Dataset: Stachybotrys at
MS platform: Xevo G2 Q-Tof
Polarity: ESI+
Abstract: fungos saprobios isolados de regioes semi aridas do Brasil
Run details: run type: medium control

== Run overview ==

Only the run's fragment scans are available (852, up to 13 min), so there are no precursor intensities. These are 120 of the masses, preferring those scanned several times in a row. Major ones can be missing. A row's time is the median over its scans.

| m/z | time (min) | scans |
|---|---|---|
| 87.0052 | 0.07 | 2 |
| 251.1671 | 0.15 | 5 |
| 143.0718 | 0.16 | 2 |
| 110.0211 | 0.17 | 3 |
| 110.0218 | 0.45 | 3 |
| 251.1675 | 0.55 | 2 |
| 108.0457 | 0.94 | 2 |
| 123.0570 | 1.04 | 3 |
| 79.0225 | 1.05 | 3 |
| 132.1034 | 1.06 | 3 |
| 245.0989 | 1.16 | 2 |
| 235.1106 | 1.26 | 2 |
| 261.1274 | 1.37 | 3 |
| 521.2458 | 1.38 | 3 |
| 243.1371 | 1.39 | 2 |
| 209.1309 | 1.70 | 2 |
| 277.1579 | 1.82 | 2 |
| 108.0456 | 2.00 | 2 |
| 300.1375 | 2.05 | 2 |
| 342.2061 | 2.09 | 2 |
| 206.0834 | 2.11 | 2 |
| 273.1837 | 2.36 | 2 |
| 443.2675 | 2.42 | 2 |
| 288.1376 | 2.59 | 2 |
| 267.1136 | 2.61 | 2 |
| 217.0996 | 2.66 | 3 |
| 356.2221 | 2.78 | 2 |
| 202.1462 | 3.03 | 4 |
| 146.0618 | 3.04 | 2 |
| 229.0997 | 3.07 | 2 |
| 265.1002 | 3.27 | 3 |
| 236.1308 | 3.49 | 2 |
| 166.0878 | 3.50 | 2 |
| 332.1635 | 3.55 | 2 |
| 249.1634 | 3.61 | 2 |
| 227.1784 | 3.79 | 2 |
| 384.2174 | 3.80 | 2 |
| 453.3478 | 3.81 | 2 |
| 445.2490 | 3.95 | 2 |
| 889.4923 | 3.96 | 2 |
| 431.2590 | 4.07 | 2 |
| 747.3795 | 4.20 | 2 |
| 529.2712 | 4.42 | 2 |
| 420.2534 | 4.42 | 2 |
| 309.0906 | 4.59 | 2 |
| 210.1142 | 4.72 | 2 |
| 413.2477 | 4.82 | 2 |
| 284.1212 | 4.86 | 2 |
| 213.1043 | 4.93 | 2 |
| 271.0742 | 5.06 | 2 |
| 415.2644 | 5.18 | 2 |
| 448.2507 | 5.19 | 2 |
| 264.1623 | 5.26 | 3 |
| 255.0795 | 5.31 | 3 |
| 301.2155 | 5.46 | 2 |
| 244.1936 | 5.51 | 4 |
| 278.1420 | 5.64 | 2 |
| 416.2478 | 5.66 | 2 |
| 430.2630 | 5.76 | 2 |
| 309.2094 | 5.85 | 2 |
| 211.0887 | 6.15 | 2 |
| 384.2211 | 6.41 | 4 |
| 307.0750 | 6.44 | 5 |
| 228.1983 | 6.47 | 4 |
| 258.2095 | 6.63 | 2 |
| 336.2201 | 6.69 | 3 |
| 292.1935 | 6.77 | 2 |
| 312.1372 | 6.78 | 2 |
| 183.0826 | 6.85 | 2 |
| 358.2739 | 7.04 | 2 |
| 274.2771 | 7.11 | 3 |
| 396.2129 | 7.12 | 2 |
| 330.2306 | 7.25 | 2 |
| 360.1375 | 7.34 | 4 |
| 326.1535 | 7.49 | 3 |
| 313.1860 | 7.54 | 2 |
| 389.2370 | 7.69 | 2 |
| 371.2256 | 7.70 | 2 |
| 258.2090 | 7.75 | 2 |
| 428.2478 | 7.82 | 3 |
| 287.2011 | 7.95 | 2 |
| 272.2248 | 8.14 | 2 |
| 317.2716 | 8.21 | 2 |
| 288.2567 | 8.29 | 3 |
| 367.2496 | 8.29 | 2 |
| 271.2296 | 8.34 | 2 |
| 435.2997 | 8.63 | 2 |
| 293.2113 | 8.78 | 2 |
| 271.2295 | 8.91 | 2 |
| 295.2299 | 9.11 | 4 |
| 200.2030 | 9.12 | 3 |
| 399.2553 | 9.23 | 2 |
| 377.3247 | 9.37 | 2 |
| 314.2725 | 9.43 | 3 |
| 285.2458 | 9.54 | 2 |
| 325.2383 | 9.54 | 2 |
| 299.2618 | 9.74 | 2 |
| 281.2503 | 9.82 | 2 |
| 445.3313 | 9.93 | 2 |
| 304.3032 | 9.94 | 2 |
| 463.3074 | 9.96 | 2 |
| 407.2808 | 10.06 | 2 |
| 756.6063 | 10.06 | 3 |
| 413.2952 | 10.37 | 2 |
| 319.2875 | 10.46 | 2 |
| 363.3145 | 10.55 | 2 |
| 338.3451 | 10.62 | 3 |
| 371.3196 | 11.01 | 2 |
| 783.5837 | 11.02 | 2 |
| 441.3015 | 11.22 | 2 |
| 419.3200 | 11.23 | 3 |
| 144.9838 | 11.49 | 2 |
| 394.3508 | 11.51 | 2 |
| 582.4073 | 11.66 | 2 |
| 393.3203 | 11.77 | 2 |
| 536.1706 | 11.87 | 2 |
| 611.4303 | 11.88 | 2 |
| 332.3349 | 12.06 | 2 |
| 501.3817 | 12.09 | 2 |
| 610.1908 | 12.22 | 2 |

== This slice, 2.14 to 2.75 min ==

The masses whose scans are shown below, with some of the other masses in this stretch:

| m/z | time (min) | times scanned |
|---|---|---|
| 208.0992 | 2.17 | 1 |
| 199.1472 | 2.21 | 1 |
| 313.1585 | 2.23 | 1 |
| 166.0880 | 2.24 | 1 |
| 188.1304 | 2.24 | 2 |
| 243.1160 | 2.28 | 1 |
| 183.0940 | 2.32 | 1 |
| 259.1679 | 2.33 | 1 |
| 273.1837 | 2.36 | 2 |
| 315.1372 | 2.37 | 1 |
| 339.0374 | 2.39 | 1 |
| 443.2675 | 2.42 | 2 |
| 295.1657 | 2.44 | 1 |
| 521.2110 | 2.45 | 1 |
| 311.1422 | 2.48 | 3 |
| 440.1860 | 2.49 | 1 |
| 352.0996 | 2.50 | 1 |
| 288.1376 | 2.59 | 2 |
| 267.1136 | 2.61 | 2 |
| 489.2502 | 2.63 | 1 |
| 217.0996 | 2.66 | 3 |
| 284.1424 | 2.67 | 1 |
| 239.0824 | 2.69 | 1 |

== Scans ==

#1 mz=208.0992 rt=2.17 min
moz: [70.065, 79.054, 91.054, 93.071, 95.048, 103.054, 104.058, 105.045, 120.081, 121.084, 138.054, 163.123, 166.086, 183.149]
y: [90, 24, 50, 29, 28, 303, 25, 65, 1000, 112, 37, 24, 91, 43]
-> [M+H]+ of C11H13NO3, probably N-acetylphenylalanine, CC(=O)NC(Cc1ccccc1)C(=O)O. Confidence 0.85. Likely class: Carboxylic acids and derivatives.
Candidates for C11H13NO3 [M+H]+, with the chance of each: N-acetylphenylalanine, CC(=O)NC(Cc1ccccc1)C(=O)O (0.85); not listed (0.15)
Annotated peaks: 166.086 C9H12NO2+ (loss of C2H2O); 120.081 C8H10N+ phenylalanine immonium; 103.054 C8H7+; 91.054 C7H7+ benzyl/tropylium; 70.065 C4H8N+

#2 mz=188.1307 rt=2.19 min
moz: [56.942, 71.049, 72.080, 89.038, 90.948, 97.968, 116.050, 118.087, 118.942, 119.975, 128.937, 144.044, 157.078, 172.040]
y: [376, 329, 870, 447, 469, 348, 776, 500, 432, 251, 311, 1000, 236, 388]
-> Ion formula probably C9H18NO3+. A better scan would help confirm this. Much of the strong signal is not assigned to this ion.

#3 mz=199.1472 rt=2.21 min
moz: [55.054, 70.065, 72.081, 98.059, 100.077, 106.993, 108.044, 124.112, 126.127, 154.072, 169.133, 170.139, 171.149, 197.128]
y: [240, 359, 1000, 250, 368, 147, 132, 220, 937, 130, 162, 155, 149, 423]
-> Ion formula probably C10H19N2O2+. Confidence 0.59.
Candidates for C10H18N2O2 [M+H]+, with the chance of each: 3,6-Diisopropylpiperazine-2,5-dione, CC(C)C1NC(=O)C(C(C)C)NC1=O (0.19); not listed (0.81)
Annotated peaks: 171.149 C9H19N2O+ (loss of CO); 169.133 C9H17N2O+ (loss of CH2O); 126.127 C8H16N+ (loss of C2H3NO2); 124.112 C8H14N+ (loss of C2H5NO2); 108.044 C6H6NO+; 98.059 C5H8NO+; 72.081 C4H10N+; 70.065 C4H8N+; 55.054 C4H7+

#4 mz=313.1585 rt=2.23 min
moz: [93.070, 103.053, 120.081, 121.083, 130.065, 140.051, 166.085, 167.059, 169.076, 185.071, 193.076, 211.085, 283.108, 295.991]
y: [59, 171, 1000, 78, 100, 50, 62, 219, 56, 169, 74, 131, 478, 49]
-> Likely Phe-Phe, NC(Cc1ccccc1)C(=O)NC(Cc1ccccc1)C(=O)O or a close isomer (C18H20N2O3, [M+H]+). Confidence 0.79.
Annotated peaks: 283.108 C16H15N2O3+ (loss of C2H6); 211.085 C13H11N2O+; 193.076 C13H9N2+; 185.071 C11H9N2O+; 169.076 C11H9N2+; 167.059 C11H7N2+; 166.085 C9H12NO2+; 130.065 C9H8N+; 120.081 C8H10N+; 103.053 C8H7+; 93.070 C7H9+

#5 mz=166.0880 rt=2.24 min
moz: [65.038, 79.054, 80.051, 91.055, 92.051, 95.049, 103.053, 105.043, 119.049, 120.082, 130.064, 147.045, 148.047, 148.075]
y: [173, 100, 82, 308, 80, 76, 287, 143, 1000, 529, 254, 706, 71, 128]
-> Ion C9H12NO2+, likely [M+H]+ of C9H11NO2; structure open. Confidence 0.83.
Annotated peaks: 148.075 C9H10NO+ (loss of H2O); 130.064 C9H8N+ (loss of 2 H2O); 119.049 C8H7O+ (loss of CH5NO); 103.053 C8H7+ (loss of CH5NO2); 95.049 C6H7O+ (loss of C3H5NO); 91.055 C7H7+ (loss of C2H5NO2); 79.054 C6H7+ (loss of C3H5NO2); 65.038 C5H5+

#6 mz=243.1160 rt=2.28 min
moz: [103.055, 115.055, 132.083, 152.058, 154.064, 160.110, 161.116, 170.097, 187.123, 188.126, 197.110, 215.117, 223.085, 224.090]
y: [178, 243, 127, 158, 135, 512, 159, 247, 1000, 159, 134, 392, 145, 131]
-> Ion formula probably C14H15N2O2+. Confidence 0.59.
Annotated peaks: 215.117 C13H15N2O+ (loss of CO); 187.123 C12H15N2+ (loss of C2O2); 170.097 C12H12N+ (loss of C2H3NO2); 154.064 C11H8N+ (loss of C3H7NO2); 152.058 C7H8N2O2+•; 103.055 C8H7+

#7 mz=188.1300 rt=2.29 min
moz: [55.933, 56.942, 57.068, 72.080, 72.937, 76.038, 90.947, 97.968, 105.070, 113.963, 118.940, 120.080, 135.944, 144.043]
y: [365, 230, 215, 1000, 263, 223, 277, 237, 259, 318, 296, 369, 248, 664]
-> Ion C9H18NO3+, likely [M+H]+ of C9H17NO3; structure open. Much of the strong signal is not assigned to this ion.

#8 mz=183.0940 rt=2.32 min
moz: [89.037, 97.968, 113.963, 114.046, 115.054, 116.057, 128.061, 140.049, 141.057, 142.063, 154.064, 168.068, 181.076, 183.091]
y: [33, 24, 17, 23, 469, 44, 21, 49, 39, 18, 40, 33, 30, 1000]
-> The ion is C12H11N2+. Confidence 1.00.
Annotated peaks: 183.091 C12H11N2+ (precursor); 154.064 C11H8N+ (loss of CH3N); 140.049 C10H6N+ (loss of C2H5N); 115.054 C9H7+ (loss of C3H4N2); 89.037 C7H5+ (loss of C5H6N2)

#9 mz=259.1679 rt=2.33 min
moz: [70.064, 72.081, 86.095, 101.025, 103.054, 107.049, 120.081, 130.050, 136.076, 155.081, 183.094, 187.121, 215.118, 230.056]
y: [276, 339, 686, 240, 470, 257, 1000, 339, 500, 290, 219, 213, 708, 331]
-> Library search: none. Formula: undetermined. Low-mass fragments fit 103.054 C8H7+, 86.095 C5H12N+, 72.081 C4H10N+, 70.064 C4H8N+. Commonly read as 86.095 (leucine or isoleucine immonium), 70.064 (proline immonium), though other structures fit.

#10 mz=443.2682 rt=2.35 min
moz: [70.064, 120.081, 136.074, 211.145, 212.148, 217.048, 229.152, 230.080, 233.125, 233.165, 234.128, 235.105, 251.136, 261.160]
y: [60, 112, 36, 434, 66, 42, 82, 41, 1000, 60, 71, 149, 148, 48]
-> The ion is C22H36N4NaO4+. A better scan would help confirm this. Confidence 0.90.
Annotated peaks: 251.136 C11H20N2NaO3+; 235.105 C10H16N2NaO3+; 233.165 C14H21N2O+; 229.152 C9H22N2NaO3+; 120.081 C8H10N+; 70.064 C4H8N+

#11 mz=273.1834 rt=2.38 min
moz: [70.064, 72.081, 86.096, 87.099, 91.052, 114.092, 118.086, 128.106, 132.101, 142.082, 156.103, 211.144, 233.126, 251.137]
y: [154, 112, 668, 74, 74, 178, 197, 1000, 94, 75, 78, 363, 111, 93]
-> Ion C13H25N2O4+, likely [M+H]+ of C13H24N2O4; structure open. Confidence 0.98.
Candidates for C13H24N2O4 [M+H]+, with the chance of each: CC(=O)NC(CC(C)C)C(=O)NC(C(=O)O)C(C)C (0.14); CC(=O)NC(C(=O)NC(CC(C)C)C(=O)O)C(C)C (0.05); CCCC(NC(=O)C(CC(C)C)NC(C)=O)C(=O)O (in silico) (0.03); not listed (0.78)
Annotated peaks: 211.144 C11H19N2O2+ (loss of C2H6O2); 132.101 C6H14NO2+; 128.106 C7H14NO+; 118.086 C5H12NO2+; 114.092 C6H12NO+; 86.096 C5H12N+; 72.081 C4H10N+; 70.064 C4H8N+

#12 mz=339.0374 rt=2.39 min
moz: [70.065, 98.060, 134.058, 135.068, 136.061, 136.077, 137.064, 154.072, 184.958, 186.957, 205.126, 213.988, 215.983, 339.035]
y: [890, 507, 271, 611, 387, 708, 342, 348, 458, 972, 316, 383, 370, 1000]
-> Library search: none. Formula: undetermined. Low-mass fragments fit 70.065 C4H8N+. Commonly read as 70.065 (proline immonium), though other structures fit.

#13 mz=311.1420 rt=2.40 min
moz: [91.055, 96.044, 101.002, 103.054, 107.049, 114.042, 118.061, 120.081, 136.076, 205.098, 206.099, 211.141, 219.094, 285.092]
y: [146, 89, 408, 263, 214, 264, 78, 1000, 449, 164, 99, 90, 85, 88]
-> Ion C18H19N2O3+, likely [M+H]+ of C18H18N2O3; structure open. Confidence 0.83.
Candidates for C18H18N2O3 [M+H]+, with the chance of each: cyclo(L-Tyr-Phe), O=C1NC(Cc2ccc(O)cc2)C(=O)NC1Cc1ccccc1 (0.48); not listed (0.52)
Annotated peaks: 205.098 C11H13N2O2+; 136.076 C8H10NO+; 120.081 C8H10N+; 107.049 C7H7O+; 103.054 C8H7+; 96.044 C5H6NO+; 91.055 C7H7+

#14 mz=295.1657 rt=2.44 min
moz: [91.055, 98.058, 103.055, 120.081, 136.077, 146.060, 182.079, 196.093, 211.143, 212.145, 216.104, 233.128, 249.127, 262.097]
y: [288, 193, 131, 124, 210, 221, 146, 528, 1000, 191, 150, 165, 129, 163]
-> Elutes with scan 11, and the two masses fit one molecule, C13H24N2O4, as [M+H]+ there and [M+Na]+ here. That would make the ion C13H24N2NaO4+.
Annotated peaks: 211.143 C11H19N2O2+ (loss of C2H5NaO2); 196.093 C8H15NNaO3+ (loss of C5H9NO); 182.079 C7H13NNaO3+; 146.060 C9H8NO+; 120.081 C8H10N+; 103.055 C8H7+; 98.058 C3H9NNaO+; 91.055 C7H7+

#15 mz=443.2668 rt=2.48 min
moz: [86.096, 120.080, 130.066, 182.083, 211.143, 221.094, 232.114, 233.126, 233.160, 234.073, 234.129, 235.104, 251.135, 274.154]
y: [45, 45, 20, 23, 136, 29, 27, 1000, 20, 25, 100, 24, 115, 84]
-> The ion is C22H36N4NaO4+. Confidence 0.97.
Annotated peaks: 251.135 C11H20N2NaO3+; 233.126 C11H18N2NaO2+; 211.143 C11H19N2O2+; 120.080 C8H10N+; 86.096 C5H12N+

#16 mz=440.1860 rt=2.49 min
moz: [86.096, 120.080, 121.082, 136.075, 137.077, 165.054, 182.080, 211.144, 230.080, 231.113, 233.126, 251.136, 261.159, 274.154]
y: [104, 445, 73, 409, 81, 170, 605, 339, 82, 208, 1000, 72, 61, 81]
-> Ion C23H26N3O6+, likely [M+H]+ of C23H25N3O6; structure open. Confidence 0.82.
Annotated peaks: 274.154 C15H20N3O2+; 261.159 C15H21N2O2+; 231.113 C13H15N2O2+; 230.080 C13H12NO3+; 211.144 C11H19N2O2+; 182.080 C9H12NO3+; 165.054 C9H9O3+; 136.075 C8H10NO+; 120.080 C8H10N+; 86.096 C5H12N+

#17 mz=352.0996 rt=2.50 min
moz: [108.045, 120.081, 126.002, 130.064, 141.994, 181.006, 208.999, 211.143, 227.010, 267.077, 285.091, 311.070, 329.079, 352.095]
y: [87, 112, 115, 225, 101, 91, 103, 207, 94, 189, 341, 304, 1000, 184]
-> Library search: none. Formula: undetermined. Low-mass fragments fit 130.064 C9H8N+, 120.081 C8H10N+, 108.045 C6H6NO+. Commonly read as 130.064 (indole methylene), though other structures fit.

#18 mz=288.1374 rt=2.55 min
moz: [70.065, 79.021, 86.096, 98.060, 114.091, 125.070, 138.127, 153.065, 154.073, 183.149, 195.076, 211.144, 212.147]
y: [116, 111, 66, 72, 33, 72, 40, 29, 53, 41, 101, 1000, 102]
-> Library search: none. Formula: undetermined. Low-mass fragments fit 86.096 C5H12N+, 70.065 C4H8N+.

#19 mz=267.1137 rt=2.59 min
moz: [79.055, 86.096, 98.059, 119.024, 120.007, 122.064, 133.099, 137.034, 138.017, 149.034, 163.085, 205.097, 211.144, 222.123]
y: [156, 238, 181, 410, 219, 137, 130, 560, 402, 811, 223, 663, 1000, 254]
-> Ion formula probably C14H16N2NaO2+. Another ion of the same compound would help confirm this. Confidence 0.75.
Annotated peaks: 163.085 C9H11N2O+; 149.034 C7H5N2O2+; 137.034 C6H5N2O2+; 86.096 C5H12N+; 79.055 C6H7+

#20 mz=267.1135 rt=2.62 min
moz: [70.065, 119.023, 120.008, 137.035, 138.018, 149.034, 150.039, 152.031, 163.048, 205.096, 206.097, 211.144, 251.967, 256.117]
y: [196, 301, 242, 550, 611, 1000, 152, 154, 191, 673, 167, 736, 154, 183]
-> Ion formula probably C14H16N2NaO2+. Another ion of the same compound would help confirm this. Confidence 0.73.
Annotated peaks: 205.096 C11H13N2O2+ (loss of C3H3Na); 163.048 C6H8N2NaO2+; 149.034 C7H5N2O2+; 70.065 C4H8N+

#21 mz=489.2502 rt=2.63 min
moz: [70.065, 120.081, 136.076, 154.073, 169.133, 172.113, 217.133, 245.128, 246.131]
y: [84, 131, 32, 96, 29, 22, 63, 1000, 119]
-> The ion is C28H33N4O4+. Confidence 0.98.
Annotated peaks: 245.128 C14H17N2O2+; 217.133 C13H17N2O+; 120.081 C8H10N+; 70.065 C4H8N+

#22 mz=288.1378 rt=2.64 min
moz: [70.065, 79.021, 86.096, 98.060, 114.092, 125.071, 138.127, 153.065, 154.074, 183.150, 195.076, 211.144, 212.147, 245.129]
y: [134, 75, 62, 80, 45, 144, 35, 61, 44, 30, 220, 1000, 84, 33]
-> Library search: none. Formula: undetermined. Low-mass fragments fit 86.096 C5H12N+, 70.065 C4H8N+.

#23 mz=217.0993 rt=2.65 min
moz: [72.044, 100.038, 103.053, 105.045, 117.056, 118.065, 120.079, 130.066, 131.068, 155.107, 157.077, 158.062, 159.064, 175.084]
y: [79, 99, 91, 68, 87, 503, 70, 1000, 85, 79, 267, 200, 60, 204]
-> Tentatively N-Acetyl-beta-oxotryptamine, CC(=O)NCC(=O)c1c[nH]c2ccccc12 (C12H12N2O2, [M+H]+). Confidence 0.68.
Candidates for C12H12N2O2 [M+H]+, with the chance of each: N-Acetyl-beta-oxotryptamine, CC(=O)NCC(=O)c1c[nH]c2ccccc12 (0.68); N-[(1S)-1-(1H-indol-3-yl)-2-oxoethyl]acetamide, CC(=O)NC(C=O)c1c[nH]c2ccccc12 (0.04); not listed (0.28)
Annotated peaks: 157.077 C10H9N2+ (loss of C2H4O2); 130.066 C9H8N+ (loss of C3H5NO2); 118.065 C8H8N+ (loss of C4H5NO2); 105.045 C6H5N2+; 103.053 C8H7+; 100.038 C4H6NO2+; 72.044 C3H6NO+

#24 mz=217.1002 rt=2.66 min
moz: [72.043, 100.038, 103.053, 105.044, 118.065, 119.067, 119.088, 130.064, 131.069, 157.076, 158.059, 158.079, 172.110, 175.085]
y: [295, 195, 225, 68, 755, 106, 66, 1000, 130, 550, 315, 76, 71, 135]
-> Tentatively N-Acetyl-beta-oxotryptamine, CC(=O)NCC(=O)c1c[nH]c2ccccc12 (C12H12N2O2, [M+H]+). Confidence 0.69.
Candidates for C12H12N2O2 [M+H]+, with the chance of each: N-Acetyl-beta-oxotryptamine, CC(=O)NCC(=O)c1c[nH]c2ccccc12 (0.69); N-[(1S)-1-(1H-indol-3-yl)-2-oxoethyl]acetamide, CC(=O)NC(C=O)c1c[nH]c2ccccc12 (0.04); not listed (0.27)
Annotated peaks: 157.076 C10H9N2+ (loss of C2H4O2); 130.064 C9H8N+ (loss of C3H5NO2); 118.065 C8H8N+ (loss of C4H5NO2); 105.044 C6H5N2+; 103.053 C8H7+; 100.038 C4H6NO2+; 72.043 C3H6NO+

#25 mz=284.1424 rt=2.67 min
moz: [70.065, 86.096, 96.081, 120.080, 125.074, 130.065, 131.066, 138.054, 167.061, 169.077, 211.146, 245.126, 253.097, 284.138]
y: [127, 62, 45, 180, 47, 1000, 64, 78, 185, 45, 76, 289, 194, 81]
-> Likely cyclo(L-Trp-L-Pro), O=C1NC(Cc2c[nH]c3ccccc23)C(=O)N2CCCC12 or a close isomer (C16H17N3O2, [M+H]+). Confidence 0.78.
Annotated peaks: 284.138 C16H18N3O2+ (precursor); 253.097 C15H13N2O2+ (loss of CH5N); 245.126 C14H17N2O2+ (loss of C2HN); 169.077 C11H9N2+; 138.054 C7H8NO2+; 130.065 C9H8N+; 120.080 C8H10N+; 96.081 C6H10N+; 86.096 C5H12N+; 70.065 C4H8N+

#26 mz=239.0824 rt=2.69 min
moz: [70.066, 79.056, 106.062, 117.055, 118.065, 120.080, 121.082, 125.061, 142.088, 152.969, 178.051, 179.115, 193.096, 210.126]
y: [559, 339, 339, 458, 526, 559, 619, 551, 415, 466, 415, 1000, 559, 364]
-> Elutes with scan 23, and together they fit one molecule, C12H12N2O2, as [M+H]+ there and [M+Na]+ here. The ion is then C12H12N2NaO2+.

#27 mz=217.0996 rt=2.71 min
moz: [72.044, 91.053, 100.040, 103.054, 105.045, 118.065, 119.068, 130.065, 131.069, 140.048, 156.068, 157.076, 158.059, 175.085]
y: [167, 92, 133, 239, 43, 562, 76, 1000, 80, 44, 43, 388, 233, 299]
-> [M+H]+ of C12H12N2O2, probably N-Acetyl-beta-oxotryptamine, CC(=O)NCC(=O)c1c[nH]c2ccccc12. Confidence 0.70.
Candidates for C12H12N2O2 [M+H]+, with the chance of each: N-Acetyl-beta-oxotryptamine, CC(=O)NCC(=O)c1c[nH]c2ccccc12 (0.70); N-[(1S)-1-(1H-indol-3-yl)-2-oxoethyl]acetamide, CC(=O)NC(C=O)c1c[nH]c2ccccc12 (0.04); not listed (0.26)
Annotated peaks: 175.085 C10H11N2O+ (loss of C2H2O); 158.059 C10H8NO+ (loss of C2H5NO); 157.076 C10H9N2+ (loss of C2H4O2); 140.048 C10H6N+ (loss of C2H7NO2); 130.065 C9H8N+ indolylmethyl (quinolinium); 118.065 C8H8N+ (loss of C4H5NO2); 105.045 C6H5N2+; 103.054 C8H7+; 100.040 C4H6NO2+; 72.044 C3H6NO+

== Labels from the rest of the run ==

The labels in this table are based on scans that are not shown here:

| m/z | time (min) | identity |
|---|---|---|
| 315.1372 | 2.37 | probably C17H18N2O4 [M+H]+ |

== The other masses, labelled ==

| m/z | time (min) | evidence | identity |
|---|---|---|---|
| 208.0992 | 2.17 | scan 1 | likely N-acetylphenylalanine, C11H13NO3 [M+H]+ |
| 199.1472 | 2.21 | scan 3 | tentatively C10H19N2O2+ |
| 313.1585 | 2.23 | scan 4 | likely Phe-Phe or an isomer, C18H20N2O3 [M+H]+ |
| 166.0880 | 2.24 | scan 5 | probably C9H11NO2 [M+H]+ |
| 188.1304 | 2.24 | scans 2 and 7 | probably C9H17NO3 [M+H]+ (the spectrum may be mixed) |
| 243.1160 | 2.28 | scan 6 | tentatively C14H15N2O2+ |
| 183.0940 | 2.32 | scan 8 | C12H11N2+ |
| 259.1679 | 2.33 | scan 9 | unknown |
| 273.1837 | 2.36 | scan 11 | probably C13H24N2O4 [M+H]+ |
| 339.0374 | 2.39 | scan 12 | unknown |
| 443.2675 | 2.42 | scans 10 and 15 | probably C22H36N4NaO4+ |
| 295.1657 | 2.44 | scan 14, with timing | probably [M+Na]+ of the molecule that gives 273.1837 (C13H24N2O4) |
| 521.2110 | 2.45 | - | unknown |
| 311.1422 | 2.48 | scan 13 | probably C18H18N2O3 [M+H]+ |
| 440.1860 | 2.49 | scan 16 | probably C23H25N3O6 [M+H]+ |
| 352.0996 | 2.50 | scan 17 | unknown |
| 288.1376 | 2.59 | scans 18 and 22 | unknown |
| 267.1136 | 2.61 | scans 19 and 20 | tentatively C14H16N2NaO2+ |
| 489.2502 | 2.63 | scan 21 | C28H33N4O4+ |
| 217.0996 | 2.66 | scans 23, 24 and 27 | likely N-Acetyl-beta-oxotryptamine, C12H12N2O2 [M+H]+ |
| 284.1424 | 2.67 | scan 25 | likely cyclo(L-Trp-L-Pro) or an isomer, C16H17N3O2 [M+H]+ |
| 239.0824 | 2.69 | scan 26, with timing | probably [M+Na]+ of the molecule that gives 217.0996 (likely N-Acetyl-beta-oxotryptamine) |

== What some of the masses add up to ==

- At 2.36 min, 2 masses probably come from one molecule, C13H24N2O4: 273.1837 [M+H]+ and 295.1657 [M+Na]+.
- At 2.66 min, 2 masses probably come from one molecule, likely N-Acetyl-beta-oxotryptamine (C12H12N2O2): 217.0996 [M+H]+ and 239.0824 [M+Na]+.